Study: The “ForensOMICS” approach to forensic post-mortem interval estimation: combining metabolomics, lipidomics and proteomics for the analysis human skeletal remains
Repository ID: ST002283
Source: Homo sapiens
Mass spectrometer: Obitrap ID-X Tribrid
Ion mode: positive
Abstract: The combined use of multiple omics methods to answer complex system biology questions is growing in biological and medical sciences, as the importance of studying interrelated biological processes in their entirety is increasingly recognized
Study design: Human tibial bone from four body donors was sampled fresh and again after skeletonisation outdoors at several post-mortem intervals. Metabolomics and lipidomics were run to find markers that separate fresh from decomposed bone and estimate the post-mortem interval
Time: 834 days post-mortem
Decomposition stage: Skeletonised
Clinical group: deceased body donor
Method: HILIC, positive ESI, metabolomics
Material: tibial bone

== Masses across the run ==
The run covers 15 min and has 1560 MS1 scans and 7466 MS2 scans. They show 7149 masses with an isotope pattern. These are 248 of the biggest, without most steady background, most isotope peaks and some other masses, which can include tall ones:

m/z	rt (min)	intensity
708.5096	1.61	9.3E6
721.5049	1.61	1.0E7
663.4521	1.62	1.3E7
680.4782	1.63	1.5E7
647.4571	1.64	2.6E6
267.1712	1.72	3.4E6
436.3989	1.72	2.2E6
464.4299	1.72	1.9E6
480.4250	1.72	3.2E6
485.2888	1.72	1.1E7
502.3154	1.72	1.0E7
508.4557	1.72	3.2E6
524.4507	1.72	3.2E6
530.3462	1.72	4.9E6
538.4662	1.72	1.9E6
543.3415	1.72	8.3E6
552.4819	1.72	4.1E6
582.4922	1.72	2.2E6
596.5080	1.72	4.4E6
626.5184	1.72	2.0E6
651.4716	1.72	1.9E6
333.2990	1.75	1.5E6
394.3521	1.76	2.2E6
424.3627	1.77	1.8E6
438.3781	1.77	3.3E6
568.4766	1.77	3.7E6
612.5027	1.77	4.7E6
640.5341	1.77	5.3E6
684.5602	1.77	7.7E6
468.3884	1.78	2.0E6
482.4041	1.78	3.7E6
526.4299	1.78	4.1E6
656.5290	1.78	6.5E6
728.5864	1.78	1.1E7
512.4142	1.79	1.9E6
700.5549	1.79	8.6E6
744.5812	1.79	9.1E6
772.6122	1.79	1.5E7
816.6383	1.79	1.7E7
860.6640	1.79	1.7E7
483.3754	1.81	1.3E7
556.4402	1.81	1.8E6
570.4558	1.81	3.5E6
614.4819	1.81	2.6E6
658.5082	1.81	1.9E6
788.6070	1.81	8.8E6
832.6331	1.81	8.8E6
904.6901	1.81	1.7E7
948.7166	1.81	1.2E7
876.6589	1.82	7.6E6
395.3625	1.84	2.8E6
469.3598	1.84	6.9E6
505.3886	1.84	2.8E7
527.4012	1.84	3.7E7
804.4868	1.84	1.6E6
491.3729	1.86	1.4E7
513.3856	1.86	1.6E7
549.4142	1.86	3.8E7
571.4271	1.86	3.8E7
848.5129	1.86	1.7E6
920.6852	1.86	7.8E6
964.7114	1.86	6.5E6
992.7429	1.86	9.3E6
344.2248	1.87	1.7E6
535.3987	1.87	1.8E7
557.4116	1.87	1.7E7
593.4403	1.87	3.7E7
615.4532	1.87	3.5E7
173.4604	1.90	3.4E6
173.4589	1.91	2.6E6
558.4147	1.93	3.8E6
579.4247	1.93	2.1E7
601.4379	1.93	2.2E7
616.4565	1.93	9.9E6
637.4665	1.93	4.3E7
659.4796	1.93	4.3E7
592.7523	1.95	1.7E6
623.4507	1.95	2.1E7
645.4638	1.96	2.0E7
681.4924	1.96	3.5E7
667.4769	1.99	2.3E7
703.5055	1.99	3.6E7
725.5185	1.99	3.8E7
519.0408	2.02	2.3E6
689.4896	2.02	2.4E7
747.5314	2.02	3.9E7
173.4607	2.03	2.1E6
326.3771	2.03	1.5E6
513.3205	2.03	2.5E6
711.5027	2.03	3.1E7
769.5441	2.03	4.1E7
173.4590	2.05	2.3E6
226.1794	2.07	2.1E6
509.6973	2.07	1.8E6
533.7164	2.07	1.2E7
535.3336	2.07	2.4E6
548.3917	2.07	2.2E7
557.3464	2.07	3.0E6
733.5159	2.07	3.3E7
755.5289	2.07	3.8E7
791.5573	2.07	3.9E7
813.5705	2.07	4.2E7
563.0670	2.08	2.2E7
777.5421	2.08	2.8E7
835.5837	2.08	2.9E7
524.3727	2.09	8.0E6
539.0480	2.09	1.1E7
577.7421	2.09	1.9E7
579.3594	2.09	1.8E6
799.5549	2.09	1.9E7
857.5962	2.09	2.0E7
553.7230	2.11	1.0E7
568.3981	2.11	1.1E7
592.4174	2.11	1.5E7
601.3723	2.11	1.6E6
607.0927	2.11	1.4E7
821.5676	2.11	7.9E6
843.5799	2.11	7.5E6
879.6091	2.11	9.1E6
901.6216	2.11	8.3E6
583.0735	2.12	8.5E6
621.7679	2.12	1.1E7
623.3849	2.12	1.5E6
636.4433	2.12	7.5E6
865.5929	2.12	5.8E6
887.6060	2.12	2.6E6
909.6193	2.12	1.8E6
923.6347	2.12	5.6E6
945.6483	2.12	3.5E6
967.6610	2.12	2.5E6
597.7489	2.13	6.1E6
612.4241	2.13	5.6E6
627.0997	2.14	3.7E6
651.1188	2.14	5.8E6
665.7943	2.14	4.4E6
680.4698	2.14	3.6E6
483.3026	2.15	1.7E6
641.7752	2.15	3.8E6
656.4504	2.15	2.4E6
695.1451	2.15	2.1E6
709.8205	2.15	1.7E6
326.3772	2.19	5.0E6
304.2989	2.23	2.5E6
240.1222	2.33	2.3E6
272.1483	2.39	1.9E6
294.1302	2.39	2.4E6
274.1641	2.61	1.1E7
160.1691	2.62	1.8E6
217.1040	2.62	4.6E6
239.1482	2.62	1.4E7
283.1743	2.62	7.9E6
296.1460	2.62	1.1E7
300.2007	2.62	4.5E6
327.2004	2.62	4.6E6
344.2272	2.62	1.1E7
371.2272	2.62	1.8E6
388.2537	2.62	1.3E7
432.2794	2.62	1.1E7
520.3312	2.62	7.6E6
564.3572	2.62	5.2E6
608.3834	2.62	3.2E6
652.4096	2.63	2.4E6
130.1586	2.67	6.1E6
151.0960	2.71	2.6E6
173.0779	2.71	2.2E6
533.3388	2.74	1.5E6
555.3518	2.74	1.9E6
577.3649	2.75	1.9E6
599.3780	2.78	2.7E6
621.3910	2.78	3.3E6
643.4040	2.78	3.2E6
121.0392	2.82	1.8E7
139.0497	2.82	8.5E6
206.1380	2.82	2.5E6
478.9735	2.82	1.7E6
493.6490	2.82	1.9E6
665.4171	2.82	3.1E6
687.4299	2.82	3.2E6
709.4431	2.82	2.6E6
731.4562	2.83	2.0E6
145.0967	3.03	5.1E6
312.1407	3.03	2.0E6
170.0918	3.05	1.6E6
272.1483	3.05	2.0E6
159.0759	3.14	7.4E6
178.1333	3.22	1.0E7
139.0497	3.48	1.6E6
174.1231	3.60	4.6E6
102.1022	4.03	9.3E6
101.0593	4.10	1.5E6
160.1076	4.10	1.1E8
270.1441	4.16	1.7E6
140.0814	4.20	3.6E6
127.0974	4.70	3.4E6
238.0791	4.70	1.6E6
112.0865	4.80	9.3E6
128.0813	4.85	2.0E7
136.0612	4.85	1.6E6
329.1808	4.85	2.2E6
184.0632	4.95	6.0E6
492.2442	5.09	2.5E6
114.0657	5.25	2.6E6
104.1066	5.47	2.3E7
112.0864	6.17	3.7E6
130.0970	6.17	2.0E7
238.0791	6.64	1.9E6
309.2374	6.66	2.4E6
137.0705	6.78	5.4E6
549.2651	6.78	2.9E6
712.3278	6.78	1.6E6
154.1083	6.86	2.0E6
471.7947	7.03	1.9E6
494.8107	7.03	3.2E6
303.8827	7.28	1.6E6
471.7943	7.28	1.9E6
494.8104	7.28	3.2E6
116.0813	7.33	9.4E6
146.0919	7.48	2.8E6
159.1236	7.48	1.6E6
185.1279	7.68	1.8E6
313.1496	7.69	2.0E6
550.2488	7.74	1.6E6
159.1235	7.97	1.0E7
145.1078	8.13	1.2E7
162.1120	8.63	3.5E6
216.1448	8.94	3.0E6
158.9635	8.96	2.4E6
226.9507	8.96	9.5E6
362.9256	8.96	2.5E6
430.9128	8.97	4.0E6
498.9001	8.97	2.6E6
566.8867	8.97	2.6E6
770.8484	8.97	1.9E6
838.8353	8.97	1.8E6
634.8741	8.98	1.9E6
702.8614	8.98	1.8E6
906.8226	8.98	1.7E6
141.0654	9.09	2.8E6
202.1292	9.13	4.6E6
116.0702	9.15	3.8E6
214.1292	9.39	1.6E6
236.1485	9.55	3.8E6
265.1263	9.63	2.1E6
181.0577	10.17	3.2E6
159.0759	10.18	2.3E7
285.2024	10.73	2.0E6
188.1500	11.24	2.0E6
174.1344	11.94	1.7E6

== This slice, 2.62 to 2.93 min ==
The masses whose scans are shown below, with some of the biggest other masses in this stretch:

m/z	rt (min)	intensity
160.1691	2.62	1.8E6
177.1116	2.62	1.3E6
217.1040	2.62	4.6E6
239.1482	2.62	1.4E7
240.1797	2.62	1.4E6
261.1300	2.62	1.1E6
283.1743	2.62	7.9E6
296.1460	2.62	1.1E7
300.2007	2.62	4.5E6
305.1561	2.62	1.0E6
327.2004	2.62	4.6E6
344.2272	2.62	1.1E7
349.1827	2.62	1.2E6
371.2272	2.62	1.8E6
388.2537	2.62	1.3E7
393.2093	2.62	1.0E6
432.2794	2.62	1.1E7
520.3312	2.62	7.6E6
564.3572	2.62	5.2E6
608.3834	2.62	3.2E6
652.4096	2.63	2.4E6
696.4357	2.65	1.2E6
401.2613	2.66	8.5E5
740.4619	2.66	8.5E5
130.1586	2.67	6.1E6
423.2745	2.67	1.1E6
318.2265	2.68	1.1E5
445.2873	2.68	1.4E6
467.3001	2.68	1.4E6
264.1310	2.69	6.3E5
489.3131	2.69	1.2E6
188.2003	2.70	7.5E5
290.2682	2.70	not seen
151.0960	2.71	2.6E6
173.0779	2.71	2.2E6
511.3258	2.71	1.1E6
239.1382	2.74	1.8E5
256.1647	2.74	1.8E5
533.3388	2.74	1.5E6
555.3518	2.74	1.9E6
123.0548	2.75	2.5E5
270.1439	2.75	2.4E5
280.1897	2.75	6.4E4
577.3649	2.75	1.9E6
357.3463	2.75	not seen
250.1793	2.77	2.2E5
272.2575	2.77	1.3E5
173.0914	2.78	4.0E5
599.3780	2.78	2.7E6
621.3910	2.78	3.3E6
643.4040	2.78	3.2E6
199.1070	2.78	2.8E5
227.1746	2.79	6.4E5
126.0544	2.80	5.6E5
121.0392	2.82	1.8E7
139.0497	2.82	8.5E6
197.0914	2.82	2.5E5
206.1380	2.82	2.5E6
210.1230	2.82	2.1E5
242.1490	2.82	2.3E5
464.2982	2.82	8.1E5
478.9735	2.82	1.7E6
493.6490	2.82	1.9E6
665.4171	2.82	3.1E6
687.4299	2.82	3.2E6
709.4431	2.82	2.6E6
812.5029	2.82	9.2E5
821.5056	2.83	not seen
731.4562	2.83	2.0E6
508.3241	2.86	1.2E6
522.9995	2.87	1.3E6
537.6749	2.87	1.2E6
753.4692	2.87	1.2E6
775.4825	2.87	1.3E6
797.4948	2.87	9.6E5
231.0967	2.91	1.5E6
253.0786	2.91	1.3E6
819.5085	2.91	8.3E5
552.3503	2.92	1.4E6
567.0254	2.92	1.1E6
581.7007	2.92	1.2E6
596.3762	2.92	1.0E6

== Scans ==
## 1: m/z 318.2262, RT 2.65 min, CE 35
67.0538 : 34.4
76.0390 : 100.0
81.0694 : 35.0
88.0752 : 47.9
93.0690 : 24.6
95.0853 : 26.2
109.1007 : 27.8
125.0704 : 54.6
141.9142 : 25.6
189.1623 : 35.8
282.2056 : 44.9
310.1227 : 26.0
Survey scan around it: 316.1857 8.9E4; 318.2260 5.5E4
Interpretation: C16H32NO5+; most likely C16H31NO5 as [M+H]+. No structure assigned. Class: Carboxylic acids and derivatives. This scan alone may not settle the call.
Peaks:
67.0538 = C5H7+
76.0390 = C2H6NO2+
81.0694 = C6H9+
88.0752 = C4H10NO+
93.0690 = C7H9+
95.0853 = C7H11+
109.1007 = C8H13+
189.1623 = C14H21+
282.2056 = C16H28NO3+ (loss of 2 H2O)

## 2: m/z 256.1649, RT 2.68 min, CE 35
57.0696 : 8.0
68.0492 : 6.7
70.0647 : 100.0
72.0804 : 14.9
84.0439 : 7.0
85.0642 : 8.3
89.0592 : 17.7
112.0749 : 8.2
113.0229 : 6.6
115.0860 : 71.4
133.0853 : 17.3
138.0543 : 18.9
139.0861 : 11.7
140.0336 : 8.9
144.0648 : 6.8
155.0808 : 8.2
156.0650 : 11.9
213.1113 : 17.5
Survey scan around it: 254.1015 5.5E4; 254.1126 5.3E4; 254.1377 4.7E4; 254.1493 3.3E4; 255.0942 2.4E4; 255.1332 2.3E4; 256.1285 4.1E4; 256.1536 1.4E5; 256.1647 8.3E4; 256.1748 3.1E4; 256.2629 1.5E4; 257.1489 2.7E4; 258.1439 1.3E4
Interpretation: C12H22N3O3+; most likely C12H21N3O3 as [M+H]+. No structure assigned. Class: Carboxylic acids and derivatives. This scan alone may not settle the call. The spectrum may be mixed.
Peaks:
57.0696 = C4H9+
68.0492 = C4H6N+
70.0647 = C4H8N+
72.0804 = C4H10N+
84.0439 = C4H6NO+
85.0642 = C5H9O+
112.0749 = C6H10NO+
113.0229 = C5H5O3+
115.0860 = C5H11N2O+
138.0543 = C7H8NO2+
139.0861 = C7H11N2O+
140.0336 = C6H6NO3+
144.0648 = C6H10NO3+
155.0808 = C7H11N2O2+
156.0650 = C7H10NO3+

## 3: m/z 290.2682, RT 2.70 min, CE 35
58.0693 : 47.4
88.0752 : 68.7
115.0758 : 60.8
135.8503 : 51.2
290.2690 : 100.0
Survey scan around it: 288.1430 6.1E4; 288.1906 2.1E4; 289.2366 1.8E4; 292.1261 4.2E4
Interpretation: The ion is C16H36NO3+.

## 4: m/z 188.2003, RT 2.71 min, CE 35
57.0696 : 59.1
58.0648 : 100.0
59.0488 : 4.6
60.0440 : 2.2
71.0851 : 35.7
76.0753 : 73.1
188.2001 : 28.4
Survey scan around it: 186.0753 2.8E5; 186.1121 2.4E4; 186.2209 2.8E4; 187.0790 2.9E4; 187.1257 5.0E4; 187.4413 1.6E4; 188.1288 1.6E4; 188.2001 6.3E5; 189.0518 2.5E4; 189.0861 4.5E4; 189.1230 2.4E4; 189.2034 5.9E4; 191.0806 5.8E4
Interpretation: C11H26NO+; most likely C11H25NO as [M+H]+. No structure assigned. Class: Organonitrogen compounds.
Peaks:
57.0696 = C4H9+
58.0648 = C3H8N+
59.0488 = C3H7O+
71.0851 = C5H11+
76.0753 = C3H10NO+
188.2001 = precursor

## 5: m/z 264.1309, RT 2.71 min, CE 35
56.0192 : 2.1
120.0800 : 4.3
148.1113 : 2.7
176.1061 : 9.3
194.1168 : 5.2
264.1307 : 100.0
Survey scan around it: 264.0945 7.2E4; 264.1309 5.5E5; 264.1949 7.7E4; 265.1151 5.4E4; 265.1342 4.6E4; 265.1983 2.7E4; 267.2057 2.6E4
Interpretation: The ion is C11H19N3NaO3+. Class: Carboxylic acids and derivatives. This ion alone may not settle the call.
Peaks:
120.0800 = C8H10N+
148.1113 = C10H14N+
176.1061 = C11H14NO+
194.1168 = C11H16NO2+ (loss of H3N2NaO)
264.1307 = precursor

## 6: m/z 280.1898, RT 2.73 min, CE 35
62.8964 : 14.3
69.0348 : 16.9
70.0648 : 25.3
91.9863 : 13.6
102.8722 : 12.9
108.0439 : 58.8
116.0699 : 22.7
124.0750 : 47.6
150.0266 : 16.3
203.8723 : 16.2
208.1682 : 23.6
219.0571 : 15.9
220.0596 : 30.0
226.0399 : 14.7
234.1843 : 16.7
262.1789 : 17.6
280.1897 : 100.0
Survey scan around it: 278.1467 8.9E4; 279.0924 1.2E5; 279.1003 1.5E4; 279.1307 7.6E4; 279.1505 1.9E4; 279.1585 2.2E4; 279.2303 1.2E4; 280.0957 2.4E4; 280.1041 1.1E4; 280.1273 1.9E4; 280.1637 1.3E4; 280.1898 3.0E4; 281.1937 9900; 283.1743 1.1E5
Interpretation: The ion is C16H26NO3+.
Peaks:
70.0648 = C4H8N+
108.0439 = C6H6NO+
116.0699 = C5H10NO2+
124.0750 = C7H10NO+
208.1682 = C13H22NO+ (loss of C3H4O2)
234.1843 = C15H24NO+ (loss of CH2O2)
262.1789 = C16H24NO2+ (loss of H2O)
280.1897 = precursor

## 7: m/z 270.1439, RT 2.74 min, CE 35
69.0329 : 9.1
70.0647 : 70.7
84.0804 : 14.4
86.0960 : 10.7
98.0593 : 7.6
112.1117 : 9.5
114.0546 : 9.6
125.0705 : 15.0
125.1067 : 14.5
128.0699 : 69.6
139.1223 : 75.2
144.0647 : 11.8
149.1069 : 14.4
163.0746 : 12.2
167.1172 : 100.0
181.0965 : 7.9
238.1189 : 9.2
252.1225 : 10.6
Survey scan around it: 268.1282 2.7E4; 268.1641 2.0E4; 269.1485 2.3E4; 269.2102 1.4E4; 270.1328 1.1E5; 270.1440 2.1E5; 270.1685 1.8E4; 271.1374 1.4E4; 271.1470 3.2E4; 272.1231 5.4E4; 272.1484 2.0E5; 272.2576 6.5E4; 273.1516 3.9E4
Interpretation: Tentative composition C12H20N3O4+.
Ranked candidates for C12H19N3O4 [M+H]+:
Pro-Pro-Gly, O=C(O)CNC(=O)C1CCCN1C(=O)C1CCCN1: 10%
not listed: 90%
Peaks:
69.0329 = C4H5O+
70.0647 = C4H8N+
84.0804 = C5H10N+
86.0960 = C5H12N+
98.0593 = C5H8NO+
112.1117 = C7H14N+
114.0546 = C5H8NO2+
125.0705 = C6H9N2O+
125.1067 = C7H13N2+
128.0699 = C6H10NO2+
139.1223 = C8H15N2+
144.0647 = C6H10NO3+
149.1069 = C9H13N2+
163.0746 = C10H11O2+
167.1172 = C9H15N2O+
181.0965 = C9H13N2O2+ (loss of C3H7NO2)

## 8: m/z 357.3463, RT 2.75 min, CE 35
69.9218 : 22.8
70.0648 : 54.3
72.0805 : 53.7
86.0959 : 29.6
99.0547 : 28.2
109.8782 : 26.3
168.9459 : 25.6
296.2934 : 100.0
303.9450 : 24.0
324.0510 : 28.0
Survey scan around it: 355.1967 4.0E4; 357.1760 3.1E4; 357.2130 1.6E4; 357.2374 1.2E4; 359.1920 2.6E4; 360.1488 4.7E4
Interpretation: Tentative composition C21H45N2O2+.
Ranked candidates for C21H44N2O2 [M+H]+:
3-(hexadecanoylamino)-N,N-dimethylpropan-1-amine oxide, CCCCCCCCCCCCCCCC(=O)NCCC[N+](C)(C)[O-]: 20%
not listed: 80%
Peaks:
70.0648 = C4H8N+
72.0805 = C4H10N+
86.0959 = C5H12N+
99.0547 = C4H7N2O+
296.2934 = C19H38NO+ (loss of C2H7NO)

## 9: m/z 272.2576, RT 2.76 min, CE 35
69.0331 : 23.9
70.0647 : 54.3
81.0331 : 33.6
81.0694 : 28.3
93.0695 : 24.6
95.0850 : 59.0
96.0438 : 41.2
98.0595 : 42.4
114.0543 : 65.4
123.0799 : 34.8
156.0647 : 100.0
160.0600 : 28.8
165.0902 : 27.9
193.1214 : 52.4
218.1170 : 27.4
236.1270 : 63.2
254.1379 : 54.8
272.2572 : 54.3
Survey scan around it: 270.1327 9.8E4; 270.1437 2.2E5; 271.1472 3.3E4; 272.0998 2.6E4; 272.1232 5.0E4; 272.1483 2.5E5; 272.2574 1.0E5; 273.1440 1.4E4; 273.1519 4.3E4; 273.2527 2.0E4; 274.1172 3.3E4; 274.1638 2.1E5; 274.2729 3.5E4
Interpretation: The ion is C16H34NO2+. This scan alone may not settle the call. The spectrum may be mixed.

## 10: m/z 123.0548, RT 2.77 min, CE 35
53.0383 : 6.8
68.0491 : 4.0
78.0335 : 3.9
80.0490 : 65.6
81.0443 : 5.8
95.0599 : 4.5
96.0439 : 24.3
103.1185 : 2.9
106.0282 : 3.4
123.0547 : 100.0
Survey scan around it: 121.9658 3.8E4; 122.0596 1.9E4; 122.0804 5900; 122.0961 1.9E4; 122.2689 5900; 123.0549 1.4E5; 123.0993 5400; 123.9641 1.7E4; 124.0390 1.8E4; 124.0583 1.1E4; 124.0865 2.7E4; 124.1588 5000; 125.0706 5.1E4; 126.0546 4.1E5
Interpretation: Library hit: Nicotinamide; C6H6N2O; [M+H]+; NC(=O)c1cccnc1. (Organoheterocyclic compounds / Pyridines and derivatives).
Peaks:
53.0383 = C4H5+ (loss of C2H2N2O)
68.0491 = C4H6N+ (loss of C2HNO)
78.0335 = C5H4N+ (loss of CH3NO)
80.0490 = C5H6N+ (loss of HNCO)
96.0439 = C5H6NO+ (loss of HCN)
106.0282 = C6H4NO+ (loss of NH3)
123.0547 = precursor

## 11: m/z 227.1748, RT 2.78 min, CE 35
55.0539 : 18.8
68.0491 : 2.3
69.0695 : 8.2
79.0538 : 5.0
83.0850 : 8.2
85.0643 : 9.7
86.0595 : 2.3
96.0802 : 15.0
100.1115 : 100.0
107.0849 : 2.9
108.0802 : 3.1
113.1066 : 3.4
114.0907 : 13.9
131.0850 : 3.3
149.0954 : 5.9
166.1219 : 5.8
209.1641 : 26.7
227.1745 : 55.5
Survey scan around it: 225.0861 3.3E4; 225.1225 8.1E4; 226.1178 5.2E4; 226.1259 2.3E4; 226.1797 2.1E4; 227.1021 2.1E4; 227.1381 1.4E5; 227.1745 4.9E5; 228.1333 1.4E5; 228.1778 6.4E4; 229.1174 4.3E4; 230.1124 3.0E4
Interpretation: The ion is C12H23N2O2+.
Peaks:
55.0539 = C4H7+
69.0695 = C5H9+
79.0538 = C6H7+
83.0850 = C6H11+
85.0643 = C5H9O+
96.0802 = C6H10N+
100.1115 = C6H14N+
114.0907 = C6H12NO+
149.0954 = C10H13O+
166.1219 = C10H16NO+ (loss of C2H7NO)
209.1641 = C12H21N2O+ (loss of H2O)
227.1745 = precursor

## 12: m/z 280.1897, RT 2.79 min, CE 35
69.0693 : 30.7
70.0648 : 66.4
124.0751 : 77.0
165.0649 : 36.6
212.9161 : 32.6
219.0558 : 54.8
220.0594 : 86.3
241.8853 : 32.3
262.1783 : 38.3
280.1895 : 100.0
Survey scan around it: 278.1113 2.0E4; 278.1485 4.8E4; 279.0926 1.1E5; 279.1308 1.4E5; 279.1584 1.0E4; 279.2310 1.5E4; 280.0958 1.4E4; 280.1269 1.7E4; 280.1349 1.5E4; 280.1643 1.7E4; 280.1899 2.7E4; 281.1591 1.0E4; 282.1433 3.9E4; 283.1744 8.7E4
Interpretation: Tentative composition C16H26NO3+. The spectrum may be mixed.

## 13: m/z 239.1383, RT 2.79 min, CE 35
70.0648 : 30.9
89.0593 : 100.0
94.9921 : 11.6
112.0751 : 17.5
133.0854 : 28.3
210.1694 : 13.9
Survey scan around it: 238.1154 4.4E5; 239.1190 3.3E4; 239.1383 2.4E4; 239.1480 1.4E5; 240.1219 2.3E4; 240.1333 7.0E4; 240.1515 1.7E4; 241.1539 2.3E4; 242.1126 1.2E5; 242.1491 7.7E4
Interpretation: Tentative composition C12H19N2O3+. The spectrum may be mixed.
Peaks:
70.0648 = C4H8N+
112.0751 = C6H10NO+

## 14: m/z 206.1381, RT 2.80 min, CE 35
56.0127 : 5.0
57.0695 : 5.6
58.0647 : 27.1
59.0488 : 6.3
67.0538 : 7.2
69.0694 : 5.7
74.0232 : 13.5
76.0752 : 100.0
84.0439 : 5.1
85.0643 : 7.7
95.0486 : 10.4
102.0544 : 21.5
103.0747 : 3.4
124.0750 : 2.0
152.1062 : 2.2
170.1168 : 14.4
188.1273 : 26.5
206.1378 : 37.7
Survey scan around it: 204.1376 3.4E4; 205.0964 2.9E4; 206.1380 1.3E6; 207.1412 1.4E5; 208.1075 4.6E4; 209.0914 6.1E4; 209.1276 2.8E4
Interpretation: [M+H]+, C9H19NO4, CC(C)(CO)C(O)C(=O)NCCCO, Dexpanthenol [level 2]. Belongs to Lipids and lipid-like molecules > Fatty Acyls.
Peaks:
56.0127 = C2H2NO+
57.0695 = C4H9+
58.0647 = C3H8N+
59.0488 = C3H7O+
67.0538 = C5H7+
69.0694 = C5H9+
74.0232 = C2H4NO2+
76.0752 = C3H10NO+
84.0439 = C4H6NO+
85.0643 = C5H9O+
95.0486 = C6H7O+
102.0544 = C4H8NO2+ (piece *C(=O)NCCCO)
103.0747 = C5H11O2+ (piece *C(O)C(C)(C)CO)
124.0750 = C7H10NO+
152.1062 = C9H14NO+ (loss of 3 H2O)
170.1168 = C9H16NO2+ (loss of 2 H2O)
188.1273 = C9H18NO3+ (loss of H2O)
206.1378 = precursor

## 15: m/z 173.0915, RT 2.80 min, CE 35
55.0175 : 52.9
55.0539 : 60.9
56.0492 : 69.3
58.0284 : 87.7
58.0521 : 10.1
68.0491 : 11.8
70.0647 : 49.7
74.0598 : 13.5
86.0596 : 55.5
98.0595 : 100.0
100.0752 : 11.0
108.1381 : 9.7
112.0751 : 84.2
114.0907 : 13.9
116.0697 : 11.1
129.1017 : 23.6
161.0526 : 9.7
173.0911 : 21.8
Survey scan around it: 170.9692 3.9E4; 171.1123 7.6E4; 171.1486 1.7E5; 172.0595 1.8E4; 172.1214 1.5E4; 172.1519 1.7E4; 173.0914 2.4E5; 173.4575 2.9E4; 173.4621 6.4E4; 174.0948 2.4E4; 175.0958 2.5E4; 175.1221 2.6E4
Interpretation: The ion is C7H13N2O3+.
Peaks:
55.0175 = C3H3O+
55.0539 = C4H7+
56.0492 = C3H6N+
58.0284 = C2H4NO+
68.0491 = C4H6N+
70.0647 = C4H8N+
74.0598 = C3H8NO+ (loss of C4H5NO2)
86.0596 = C4H8NO+ (loss of C3H5NO2)
98.0595 = C5H8NO+ (loss of C2H5NO2)
100.0752 = C5H10NO+ (loss of C2H3NO2)
112.0751 = C6H10NO+ (loss of CH3NO2)
114.0907 = C6H12NO+ (loss of CHNO2)
116.0697 = C5H10NO2+ (loss of C2H3NO)
129.1017 = C6H13N2O+ (loss of CO2)
173.0911 = precursor

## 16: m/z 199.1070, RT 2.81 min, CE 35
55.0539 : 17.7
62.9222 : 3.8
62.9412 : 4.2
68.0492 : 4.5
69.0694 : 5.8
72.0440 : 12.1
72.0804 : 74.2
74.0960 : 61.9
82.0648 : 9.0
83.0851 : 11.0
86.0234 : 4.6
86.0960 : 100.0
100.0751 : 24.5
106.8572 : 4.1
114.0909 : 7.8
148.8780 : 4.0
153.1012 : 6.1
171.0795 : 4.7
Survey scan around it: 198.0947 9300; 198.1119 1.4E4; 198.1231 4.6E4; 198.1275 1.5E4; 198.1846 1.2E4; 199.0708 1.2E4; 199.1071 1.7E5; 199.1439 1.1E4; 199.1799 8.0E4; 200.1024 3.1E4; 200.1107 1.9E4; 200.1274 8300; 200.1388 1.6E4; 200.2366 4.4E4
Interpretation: C9H15N2O3+; most likely C9H14N2O3 as [M+H]+. No structure assigned.
Peaks:
55.0539 = C4H7+
68.0492 = C4H6N+
69.0694 = C5H9+
72.0440 = C3H6NO+
72.0804 = C4H10N+
74.0960 = C4H12N+
82.0648 = C5H8N+
83.0851 = C6H11+
86.0234 = C3H4NO2+
86.0960 = C5H12N+
100.0751 = C5H10NO+ (loss of C4H5NO2)
114.0909 = C6H12NO+ (loss of C3H3NO2)
153.1012 = C8H13N2O+ (loss of CH2O2)

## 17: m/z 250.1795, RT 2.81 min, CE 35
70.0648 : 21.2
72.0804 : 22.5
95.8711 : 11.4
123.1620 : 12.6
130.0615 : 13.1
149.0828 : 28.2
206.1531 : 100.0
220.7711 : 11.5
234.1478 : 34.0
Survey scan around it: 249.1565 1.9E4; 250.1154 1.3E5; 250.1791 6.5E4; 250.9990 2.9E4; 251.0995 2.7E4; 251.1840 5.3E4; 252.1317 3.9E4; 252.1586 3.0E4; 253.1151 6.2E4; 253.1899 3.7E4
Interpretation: No confident formula. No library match. The spectrum may be mixed.

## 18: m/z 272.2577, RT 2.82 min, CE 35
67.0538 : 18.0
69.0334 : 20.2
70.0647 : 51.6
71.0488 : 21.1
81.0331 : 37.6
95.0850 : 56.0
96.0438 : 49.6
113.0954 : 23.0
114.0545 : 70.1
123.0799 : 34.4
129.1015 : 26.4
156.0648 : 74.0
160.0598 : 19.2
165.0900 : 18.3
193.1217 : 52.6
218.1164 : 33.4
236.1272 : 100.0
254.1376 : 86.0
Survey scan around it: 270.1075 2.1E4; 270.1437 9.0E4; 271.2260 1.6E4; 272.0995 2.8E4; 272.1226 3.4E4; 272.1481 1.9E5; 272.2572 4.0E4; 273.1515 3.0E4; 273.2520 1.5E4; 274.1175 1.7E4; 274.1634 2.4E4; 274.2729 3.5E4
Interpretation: The ion is C16H34NO2+. This scan alone may not settle the call. The spectrum may be mixed.

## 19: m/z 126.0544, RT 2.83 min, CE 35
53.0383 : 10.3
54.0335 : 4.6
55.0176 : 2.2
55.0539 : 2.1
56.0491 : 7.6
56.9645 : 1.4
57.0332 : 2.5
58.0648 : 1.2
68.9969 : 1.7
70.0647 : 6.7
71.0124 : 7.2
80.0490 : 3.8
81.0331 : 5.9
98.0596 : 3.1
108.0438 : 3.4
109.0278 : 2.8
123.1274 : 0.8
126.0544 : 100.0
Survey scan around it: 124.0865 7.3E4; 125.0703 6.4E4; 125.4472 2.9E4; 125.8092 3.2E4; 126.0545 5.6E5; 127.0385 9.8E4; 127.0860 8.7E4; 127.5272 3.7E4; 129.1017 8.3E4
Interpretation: The ion is C6H8NO2+.
Peaks:
53.0383 = C4H5+ (loss of C2H3NO2)
54.0335 = C3H4N+ (loss of C3H4O2)
55.0176 = C3H3O+ (loss of C3H5NO)
55.0539 = C4H7+ (loss of C2HNO2)
56.0491 = C3H6N+ (loss of C3H2O2)
57.0332 = C3H5O+ (loss of C3H3NO)
68.9969 = C3HO2+ (loss of C3H7N)
70.0647 = C4H8N+ (loss of C2O2)
71.0124 = C3H3O2+ (loss of C3H5N)
80.0490 = C5H6N+ (loss of CH2O2)
81.0331 = C5H5O+ (loss of CH3NO)
98.0596 = C5H8NO+ (loss of CO)
108.0438 = C6H6NO+ (loss of H2O)
109.0278 = C6H5O2+ (loss of NH3)
126.0544 = precursor

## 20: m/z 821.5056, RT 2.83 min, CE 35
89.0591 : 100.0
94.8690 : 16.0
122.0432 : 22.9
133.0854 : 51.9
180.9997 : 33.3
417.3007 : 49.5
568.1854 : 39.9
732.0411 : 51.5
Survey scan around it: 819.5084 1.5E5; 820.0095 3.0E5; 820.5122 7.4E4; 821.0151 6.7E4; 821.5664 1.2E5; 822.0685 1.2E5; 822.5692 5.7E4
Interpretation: No confident formula. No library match.

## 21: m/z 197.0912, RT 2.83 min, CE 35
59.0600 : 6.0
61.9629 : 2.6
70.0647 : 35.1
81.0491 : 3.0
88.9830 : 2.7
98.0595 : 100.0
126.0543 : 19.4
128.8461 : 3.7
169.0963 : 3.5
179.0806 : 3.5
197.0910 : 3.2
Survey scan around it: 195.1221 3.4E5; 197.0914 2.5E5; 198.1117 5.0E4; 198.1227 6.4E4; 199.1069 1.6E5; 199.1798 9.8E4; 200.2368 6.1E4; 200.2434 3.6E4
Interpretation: The ion is C9H13N2O3+.
Peaks:
59.0600 = C2H7N2+
70.0647 = C4H8N+
98.0595 = C5H8NO+ (loss of C4H5NO2)
126.0543 = C6H8NO2+ (loss of C3H5NO)
197.0910 = precursor

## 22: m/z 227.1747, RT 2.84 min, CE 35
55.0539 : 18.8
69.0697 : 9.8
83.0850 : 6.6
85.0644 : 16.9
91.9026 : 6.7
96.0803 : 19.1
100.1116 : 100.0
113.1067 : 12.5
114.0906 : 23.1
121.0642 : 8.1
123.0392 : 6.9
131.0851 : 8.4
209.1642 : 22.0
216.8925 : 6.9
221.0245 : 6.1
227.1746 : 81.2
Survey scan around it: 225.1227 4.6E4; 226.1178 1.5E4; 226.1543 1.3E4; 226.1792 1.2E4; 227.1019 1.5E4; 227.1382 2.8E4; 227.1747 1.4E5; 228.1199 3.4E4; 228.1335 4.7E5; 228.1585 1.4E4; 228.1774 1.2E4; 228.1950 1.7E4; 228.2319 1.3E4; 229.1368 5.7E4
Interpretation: The ion is C12H23N2O2+.
Peaks:
55.0539 = C4H7+
69.0697 = C5H9+
83.0850 = C6H11+
85.0644 = C5H9O+
96.0803 = C6H10N+
100.1116 = C6H14N+
113.1067 = C6H13N2+
114.0906 = C6H12NO+
121.0642 = C8H9O+
131.0851 = C10H11+
209.1642 = C12H21N2O+ (loss of H2O)
227.1746 = precursor

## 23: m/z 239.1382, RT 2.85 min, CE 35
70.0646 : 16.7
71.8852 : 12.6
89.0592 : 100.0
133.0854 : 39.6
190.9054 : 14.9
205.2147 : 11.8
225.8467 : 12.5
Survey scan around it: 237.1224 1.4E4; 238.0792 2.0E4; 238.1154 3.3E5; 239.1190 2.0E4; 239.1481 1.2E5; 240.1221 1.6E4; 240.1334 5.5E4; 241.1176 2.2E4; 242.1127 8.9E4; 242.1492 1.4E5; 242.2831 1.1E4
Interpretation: Tentative composition C12H19N2O3+. The spectrum may be mixed.
Peaks:
70.0646 = C4H8N+

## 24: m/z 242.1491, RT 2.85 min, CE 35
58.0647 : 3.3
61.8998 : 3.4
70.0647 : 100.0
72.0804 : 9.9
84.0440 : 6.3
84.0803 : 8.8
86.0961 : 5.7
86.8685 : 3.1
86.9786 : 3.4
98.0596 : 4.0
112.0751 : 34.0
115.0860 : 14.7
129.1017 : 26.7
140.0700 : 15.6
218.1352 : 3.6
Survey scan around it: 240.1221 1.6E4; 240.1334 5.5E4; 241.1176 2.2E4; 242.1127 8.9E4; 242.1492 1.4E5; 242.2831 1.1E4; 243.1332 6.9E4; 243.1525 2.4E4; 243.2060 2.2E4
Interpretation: C11H20N3O3+; most likely C11H19N3O3 as [M+H]+. No structure assigned. Class: Carboxylic acids and derivatives.
Peaks:
70.0647 = C4H8N+
72.0804 = C4H10N+
84.0440 = C4H6NO+
84.0803 = C5H10N+
86.0961 = C5H12N+
98.0596 = C5H8NO+
112.0751 = C6H10NO+
115.0860 = C5H11N2O+
129.1017 = C6H13N2O+
140.0700 = C7H10NO2+

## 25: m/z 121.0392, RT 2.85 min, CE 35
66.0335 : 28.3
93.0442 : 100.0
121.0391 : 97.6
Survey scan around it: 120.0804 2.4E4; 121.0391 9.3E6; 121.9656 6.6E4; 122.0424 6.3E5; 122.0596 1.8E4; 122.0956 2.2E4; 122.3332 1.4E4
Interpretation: The ion is C6H5N2O+.
Peaks:
66.0335 = C4H4N+ (loss of C2HNO)
93.0442 = C5H5N2+ (loss of CO)
121.0391 = precursor

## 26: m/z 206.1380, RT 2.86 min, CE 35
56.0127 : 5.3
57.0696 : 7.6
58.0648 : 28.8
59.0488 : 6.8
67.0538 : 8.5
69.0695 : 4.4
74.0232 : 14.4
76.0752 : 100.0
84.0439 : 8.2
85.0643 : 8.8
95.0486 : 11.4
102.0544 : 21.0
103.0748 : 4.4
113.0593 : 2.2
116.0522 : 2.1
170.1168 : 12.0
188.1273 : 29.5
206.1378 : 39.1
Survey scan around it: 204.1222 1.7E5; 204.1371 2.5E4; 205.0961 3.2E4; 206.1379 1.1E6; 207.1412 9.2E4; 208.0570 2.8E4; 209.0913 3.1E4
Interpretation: Level 2: Dexpanthenol | C9H19NO4 | [M+H]+ | CC(C)(CO)C(O)C(=O)NCCCO. (Lipids and lipid-like molecules / Fatty Acyls).
Peaks:
56.0127 = C2H2NO+
57.0696 = C4H9+
58.0648 = C3H8N+
59.0488 = C3H7O+
67.0538 = C5H7+
69.0695 = C5H9+
74.0232 = C2H4NO2+
76.0752 = C3H10NO+
84.0439 = C4H6NO+
85.0643 = C5H9O+
95.0486 = C6H7O+
102.0544 = C4H8NO2+ (piece *C(=O)NCCCO)
103.0748 = C5H11O2+ (piece *C(O)C(C)(C)CO)
170.1168 = C9H16NO2+ (loss of 2 H2O)
188.1273 = C9H18NO3+ (loss of H2O)
206.1378 = precursor

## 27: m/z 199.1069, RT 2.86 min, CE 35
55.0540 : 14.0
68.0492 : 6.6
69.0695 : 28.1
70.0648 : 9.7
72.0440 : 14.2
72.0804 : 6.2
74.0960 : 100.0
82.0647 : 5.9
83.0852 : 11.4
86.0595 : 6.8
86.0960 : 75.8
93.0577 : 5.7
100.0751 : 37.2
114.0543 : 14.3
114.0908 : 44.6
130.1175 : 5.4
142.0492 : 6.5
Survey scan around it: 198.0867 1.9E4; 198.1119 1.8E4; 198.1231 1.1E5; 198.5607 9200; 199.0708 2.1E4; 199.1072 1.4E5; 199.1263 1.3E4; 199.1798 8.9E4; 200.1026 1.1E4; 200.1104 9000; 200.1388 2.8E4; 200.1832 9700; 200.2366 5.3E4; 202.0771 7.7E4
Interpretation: C9H15N2O3+; most likely C9H14N2O3 as [M+H]+. No structure assigned. Class: Carboxylic acids and derivatives.
Peaks:
55.0540 = C4H7+
68.0492 = C4H6N+
69.0695 = C5H9+
70.0648 = C4H8N+
72.0440 = C3H6NO+
72.0804 = C4H10N+
74.0960 = C4H12N+
82.0647 = C5H8N+
83.0852 = C6H11+
86.0595 = C4H8NO+
86.0960 = C5H12N+
100.0751 = C5H10NO+ (loss of C4H5NO2)
114.0543 = C5H8NO2+ (loss of C4H7NO)
114.0908 = C6H12NO+ (loss of C3H3NO2)
142.0492 = C6H8NO3+ (loss of C3H7N)

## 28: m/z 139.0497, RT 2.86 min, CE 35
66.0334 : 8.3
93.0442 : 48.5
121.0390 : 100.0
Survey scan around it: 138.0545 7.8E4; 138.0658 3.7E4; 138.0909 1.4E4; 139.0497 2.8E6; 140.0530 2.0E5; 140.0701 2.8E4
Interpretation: Likely Urocanic acid, O=C(O)C=Cc1cnc[nH]1 or a close isomer (C6H6N2O2, [M+H]+). Class: Azoles.
Ranked candidates for C6H6N2O2 [M+H]+:
Urocanic acid, O=C(O)C=Cc1cnc[nH]1: 20%
not listed: 80%
Peaks:
66.0334 = C4H4N+ (loss of C2H3NO2)
93.0442 = C5H5N2+ (loss of CH2O2)
121.0390 = C6H5N2O+ (loss of H2O)

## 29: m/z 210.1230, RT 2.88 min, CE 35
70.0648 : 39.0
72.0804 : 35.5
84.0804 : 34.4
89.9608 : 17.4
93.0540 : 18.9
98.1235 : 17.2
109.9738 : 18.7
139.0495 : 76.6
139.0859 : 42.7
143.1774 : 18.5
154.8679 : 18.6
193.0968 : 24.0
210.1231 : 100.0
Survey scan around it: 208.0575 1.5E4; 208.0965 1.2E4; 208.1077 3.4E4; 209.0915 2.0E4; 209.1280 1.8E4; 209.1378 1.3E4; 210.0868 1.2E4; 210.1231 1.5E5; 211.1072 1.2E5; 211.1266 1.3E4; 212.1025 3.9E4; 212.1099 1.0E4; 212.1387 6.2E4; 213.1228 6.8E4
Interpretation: The ion is C10H16N3O2+.
Peaks:
70.0648 = C4H8N+
72.0804 = C4H10N+
84.0804 = C5H10N+
139.0495 = C6H7N2O2+ (loss of C4H9N)
139.0859 = C7H11N2O+ (loss of C3H5NO)
193.0968 = C10H13N2O2+ (loss of NH3)
210.1231 = precursor

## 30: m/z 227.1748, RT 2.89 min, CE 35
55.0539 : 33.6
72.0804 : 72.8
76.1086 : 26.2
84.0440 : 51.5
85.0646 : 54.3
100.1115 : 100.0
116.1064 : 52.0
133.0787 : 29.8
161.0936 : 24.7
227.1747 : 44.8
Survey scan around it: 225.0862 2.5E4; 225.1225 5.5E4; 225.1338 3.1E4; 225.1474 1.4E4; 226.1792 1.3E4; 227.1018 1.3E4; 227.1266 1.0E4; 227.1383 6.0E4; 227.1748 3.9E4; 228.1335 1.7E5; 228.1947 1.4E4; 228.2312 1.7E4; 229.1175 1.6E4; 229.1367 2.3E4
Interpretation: C12H23N2O2+; most likely C12H22N2O2 as [M+H]+. No structure assigned. The spectrum may be mixed.
Peaks:
55.0539 = C4H7+
72.0804 = C4H10N+
84.0440 = C4H6NO+
85.0646 = C5H9O+
100.1115 = C6H14N+
116.1064 = C6H14NO+
227.1747 = precursor

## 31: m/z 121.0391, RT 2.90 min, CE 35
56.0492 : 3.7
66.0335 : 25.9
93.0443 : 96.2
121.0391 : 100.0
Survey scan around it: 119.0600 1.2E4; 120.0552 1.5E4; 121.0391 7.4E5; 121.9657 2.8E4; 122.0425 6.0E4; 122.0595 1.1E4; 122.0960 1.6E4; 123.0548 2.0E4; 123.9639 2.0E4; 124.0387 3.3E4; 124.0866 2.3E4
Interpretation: Comes out with scan 28, and together they fit one molecule, C6H6N2O2, as [M+H]+ there and [M+H-H2O]+ here. So this ion is probably C6H5N2O+.
Peaks:
66.0335 = C4H4N+ (loss of C2HNO)
93.0443 = C5H5N2+ (loss of CO)
121.0391 = precursor

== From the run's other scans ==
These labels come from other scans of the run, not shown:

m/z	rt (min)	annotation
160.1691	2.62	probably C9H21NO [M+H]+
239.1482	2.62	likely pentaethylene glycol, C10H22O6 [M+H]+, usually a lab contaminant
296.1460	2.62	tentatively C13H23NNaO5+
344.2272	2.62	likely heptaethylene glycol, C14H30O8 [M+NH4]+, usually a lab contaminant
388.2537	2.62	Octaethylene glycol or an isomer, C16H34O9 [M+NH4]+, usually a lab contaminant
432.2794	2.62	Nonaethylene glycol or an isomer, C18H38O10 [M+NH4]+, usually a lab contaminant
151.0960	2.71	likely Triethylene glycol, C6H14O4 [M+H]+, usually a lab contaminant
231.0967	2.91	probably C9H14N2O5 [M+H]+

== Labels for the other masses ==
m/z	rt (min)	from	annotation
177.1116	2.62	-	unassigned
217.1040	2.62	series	probably an ethoxylated polymer, in a series 44.026 Da apart in neutral mass
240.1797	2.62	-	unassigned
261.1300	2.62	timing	probably [M+Na]+ of the molecule that gives 239.1482 (likely pentaethylene glycol), usually a lab contaminant
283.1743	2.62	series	probably an ethoxylated polymer, in a series 44.026 Da apart in neutral mass
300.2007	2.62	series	probably an ethoxylated polymer, in a series 44.026 Da apart in neutral mass
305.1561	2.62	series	probably an ethoxylated polymer, in a series 44.026 Da apart in neutral mass
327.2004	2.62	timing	probably [M+H]+ of the molecule that gives 344.2272 (likely heptaethylene glycol), usually a lab contaminant
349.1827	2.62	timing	probably [M+Na]+ of the molecule that gives 344.2272 (likely heptaethylene glycol), usually a lab contaminant
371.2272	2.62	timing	probably [M+H]+ of the molecule that gives 388.2537 (Octaethylene glycol or an isomer), usually a lab contaminant
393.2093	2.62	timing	probably [M+Na]+ of the molecule that gives 388.2537 (Octaethylene glycol or an isomer), usually a lab contaminant
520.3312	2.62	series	probably an ethoxylated polymer, in a series 44.026 Da apart in neutral mass
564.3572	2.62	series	probably an ethoxylated polymer, in a series 44.026 Da apart in neutral mass
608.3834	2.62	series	probably an ethoxylated polymer, in a series 44.026 Da apart in neutral mass
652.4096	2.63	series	probably an ethoxylated polymer, in a series 44.026 Da apart in neutral mass
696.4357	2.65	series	probably an ethoxylated polymer, in a series 44.026 Da apart in neutral mass
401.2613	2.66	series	probably an ethoxylated polymer, in a series 44.026 Da apart in neutral mass
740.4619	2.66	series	probably an ethoxylated polymer, in a series 44.026 Da apart in neutral mass
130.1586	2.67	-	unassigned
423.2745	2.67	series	probably an ethoxylated polymer, in a series 44.026 Da apart in neutral mass
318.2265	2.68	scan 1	probably C16H31NO5 [M+H]+
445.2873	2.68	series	probably an ethoxylated polymer, in a series 44.026 Da apart in neutral mass
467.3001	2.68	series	probably an ethoxylated polymer, in a series 44.026 Da apart in neutral mass
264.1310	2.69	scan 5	probably C11H19N3NaO3+
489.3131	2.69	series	probably an ethoxylated polymer, in a series 44.026 Da apart in neutral mass
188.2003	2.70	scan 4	probably C11H25NO [M+H]+
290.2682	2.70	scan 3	probably C16H36NO3+ (not in the survey scan, so doubtful)
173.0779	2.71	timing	probably [M+Na]+ of the molecule that gives 151.0960 (likely Triethylene glycol), usually a lab contaminant
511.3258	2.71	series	probably an ethoxylated polymer, in a series 44.026 Da apart in neutral mass
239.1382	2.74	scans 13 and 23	tentatively C12H19N2O3+ (the spectrum may be mixed)
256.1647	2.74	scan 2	probably C12H21N3O3 [M+H]+ (the spectrum may be mixed)
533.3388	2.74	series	probably an ethoxylated polymer, in a series 44.026 Da apart in neutral mass
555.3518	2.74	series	probably an ethoxylated polymer, in a series 44.026 Da apart in neutral mass
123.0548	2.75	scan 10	putatively Nicotinamide, C6H6N2O [M+H]+
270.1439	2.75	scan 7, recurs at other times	tentatively C12H20N3O4+ (perhaps background, or a peak's tail)
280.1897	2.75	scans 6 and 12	C16H26NO3+
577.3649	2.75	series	probably an ethoxylated polymer, in a series 44.026 Da apart in neutral mass
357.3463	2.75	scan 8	tentatively C21H45N2O2+ (not in the survey scan, so doubtful)
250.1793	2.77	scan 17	unassigned
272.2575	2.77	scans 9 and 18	probably C16H34NO2+ (the spectrum may be mixed)
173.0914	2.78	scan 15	C7H13N2O3+
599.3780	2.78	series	probably an ethoxylated polymer, in a series 44.026 Da apart in neutral mass
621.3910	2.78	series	probably an ethoxylated polymer, in a series 44.026 Da apart in neutral mass
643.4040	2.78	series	probably an ethoxylated polymer, in a series 44.026 Da apart in neutral mass
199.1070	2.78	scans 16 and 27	probably C9H14N2O3 [M+H]+
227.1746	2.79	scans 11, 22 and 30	probably C12H22N2O2 [M+H]+ (the spectrum may be mixed)
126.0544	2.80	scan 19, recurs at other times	C6H8NO2+ (perhaps background, or a peak's tail)
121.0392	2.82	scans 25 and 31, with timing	probably [M+H-H2O]+ of the molecule that gives 139.0497 (likely Urocanic acid or an isomer)
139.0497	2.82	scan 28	likely Urocanic acid or an isomer, C6H6N2O2 [M+H]+
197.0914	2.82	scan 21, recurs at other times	C9H13N2O3+ (perhaps background, or a peak's tail)
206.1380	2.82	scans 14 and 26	putatively Dexpanthenol, C9H19NO4 [M+H]+
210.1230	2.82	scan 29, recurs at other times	C10H16N3O2+ (perhaps background, or a peak's tail)
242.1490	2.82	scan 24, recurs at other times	probably C11H19N3O3 [M+H]+ (perhaps background, or a peak's tail)
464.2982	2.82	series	probably an ethoxylated polymer, in a series 44.026 Da apart in neutral mass
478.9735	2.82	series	probably an ethoxylated polymer, in a series 44.026 Da apart in neutral mass
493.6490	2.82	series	probably an ethoxylated polymer, in a series 44.026 Da apart in neutral mass
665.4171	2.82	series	probably an ethoxylated polymer, in a series 44.026 Da apart in neutral mass
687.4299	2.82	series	probably an ethoxylated polymer, in a series 44.026 Da apart in neutral mass
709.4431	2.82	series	probably an ethoxylated polymer, in a series 44.026 Da apart in neutral mass
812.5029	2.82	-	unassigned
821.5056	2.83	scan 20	unassigned
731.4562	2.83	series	probably an ethoxylated polymer, in a series 44.026 Da apart in neutral mass
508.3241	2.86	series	probably an ethoxylated polymer, in a series 44.026 Da apart in neutral mass
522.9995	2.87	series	probably an ethoxylated polymer, in a series 44.026 Da apart in neutral mass
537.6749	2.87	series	probably an ethoxylated polymer, in a series 44.026 Da apart in neutral mass
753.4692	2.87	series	probably an ethoxylated polymer, in a series 44.026 Da apart in neutral mass
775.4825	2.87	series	probably an ethoxylated polymer, in a series 44.026 Da apart in neutral mass
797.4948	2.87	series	probably an ethoxylated polymer, in a series 44.026 Da apart in neutral mass
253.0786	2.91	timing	probably [M+Na]+ of the molecule that gives 231.0967 (C9H14N2O5)
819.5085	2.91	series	probably an ethoxylated polymer, in a series 44.026 Da apart in neutral mass
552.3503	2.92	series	probably an ethoxylated polymer, in a series 44.026 Da apart in neutral mass
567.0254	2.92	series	probably an ethoxylated polymer, in a series 44.026 Da apart in neutral mass
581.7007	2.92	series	probably an ethoxylated polymer, in a series 44.026 Da apart in neutral mass
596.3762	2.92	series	probably an ethoxylated polymer, in a series 44.026 Da apart in neutral mass

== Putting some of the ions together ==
- At 2.62 min, 2 masses probably come from one molecule, likely pentaethylene glycol (C10H22O6), usually a lab contaminant: 239.1482 [M+H]+ and 261.1300 [M+Na]+.
- At 2.62 min, 3 masses probably come from one molecule, Octaethylene glycol or an isomer (C16H34O9), usually a lab contaminant: 388.2537 [M+NH4]+, 371.2272 [M+H]+ and 393.2093 [M+Na]+.
- At 2.62 min, 3 masses probably come from one molecule, likely heptaethylene glycol (C14H30O8), usually a lab contaminant: 344.2272 [M+NH4]+, 327.2004 [M+H]+ and 349.1827 [M+Na]+.
- At 2.71 min, 2 masses probably come from one molecule, likely Triethylene glycol (C6H14O4), usually a lab contaminant: 151.0960 [M+H]+ and 173.0779 [M+Na]+.
- At 2.82 min, 2 masses probably come from one molecule, likely Urocanic acid or an isomer (C6H6N2O2): 139.0497 [M+H]+ and 121.0392 [M+H-H2O]+.
- At 2.91 min, 2 masses probably come from one molecule, C9H14N2O5: 231.0967 [M+H]+ and 253.0786 [M+Na]+.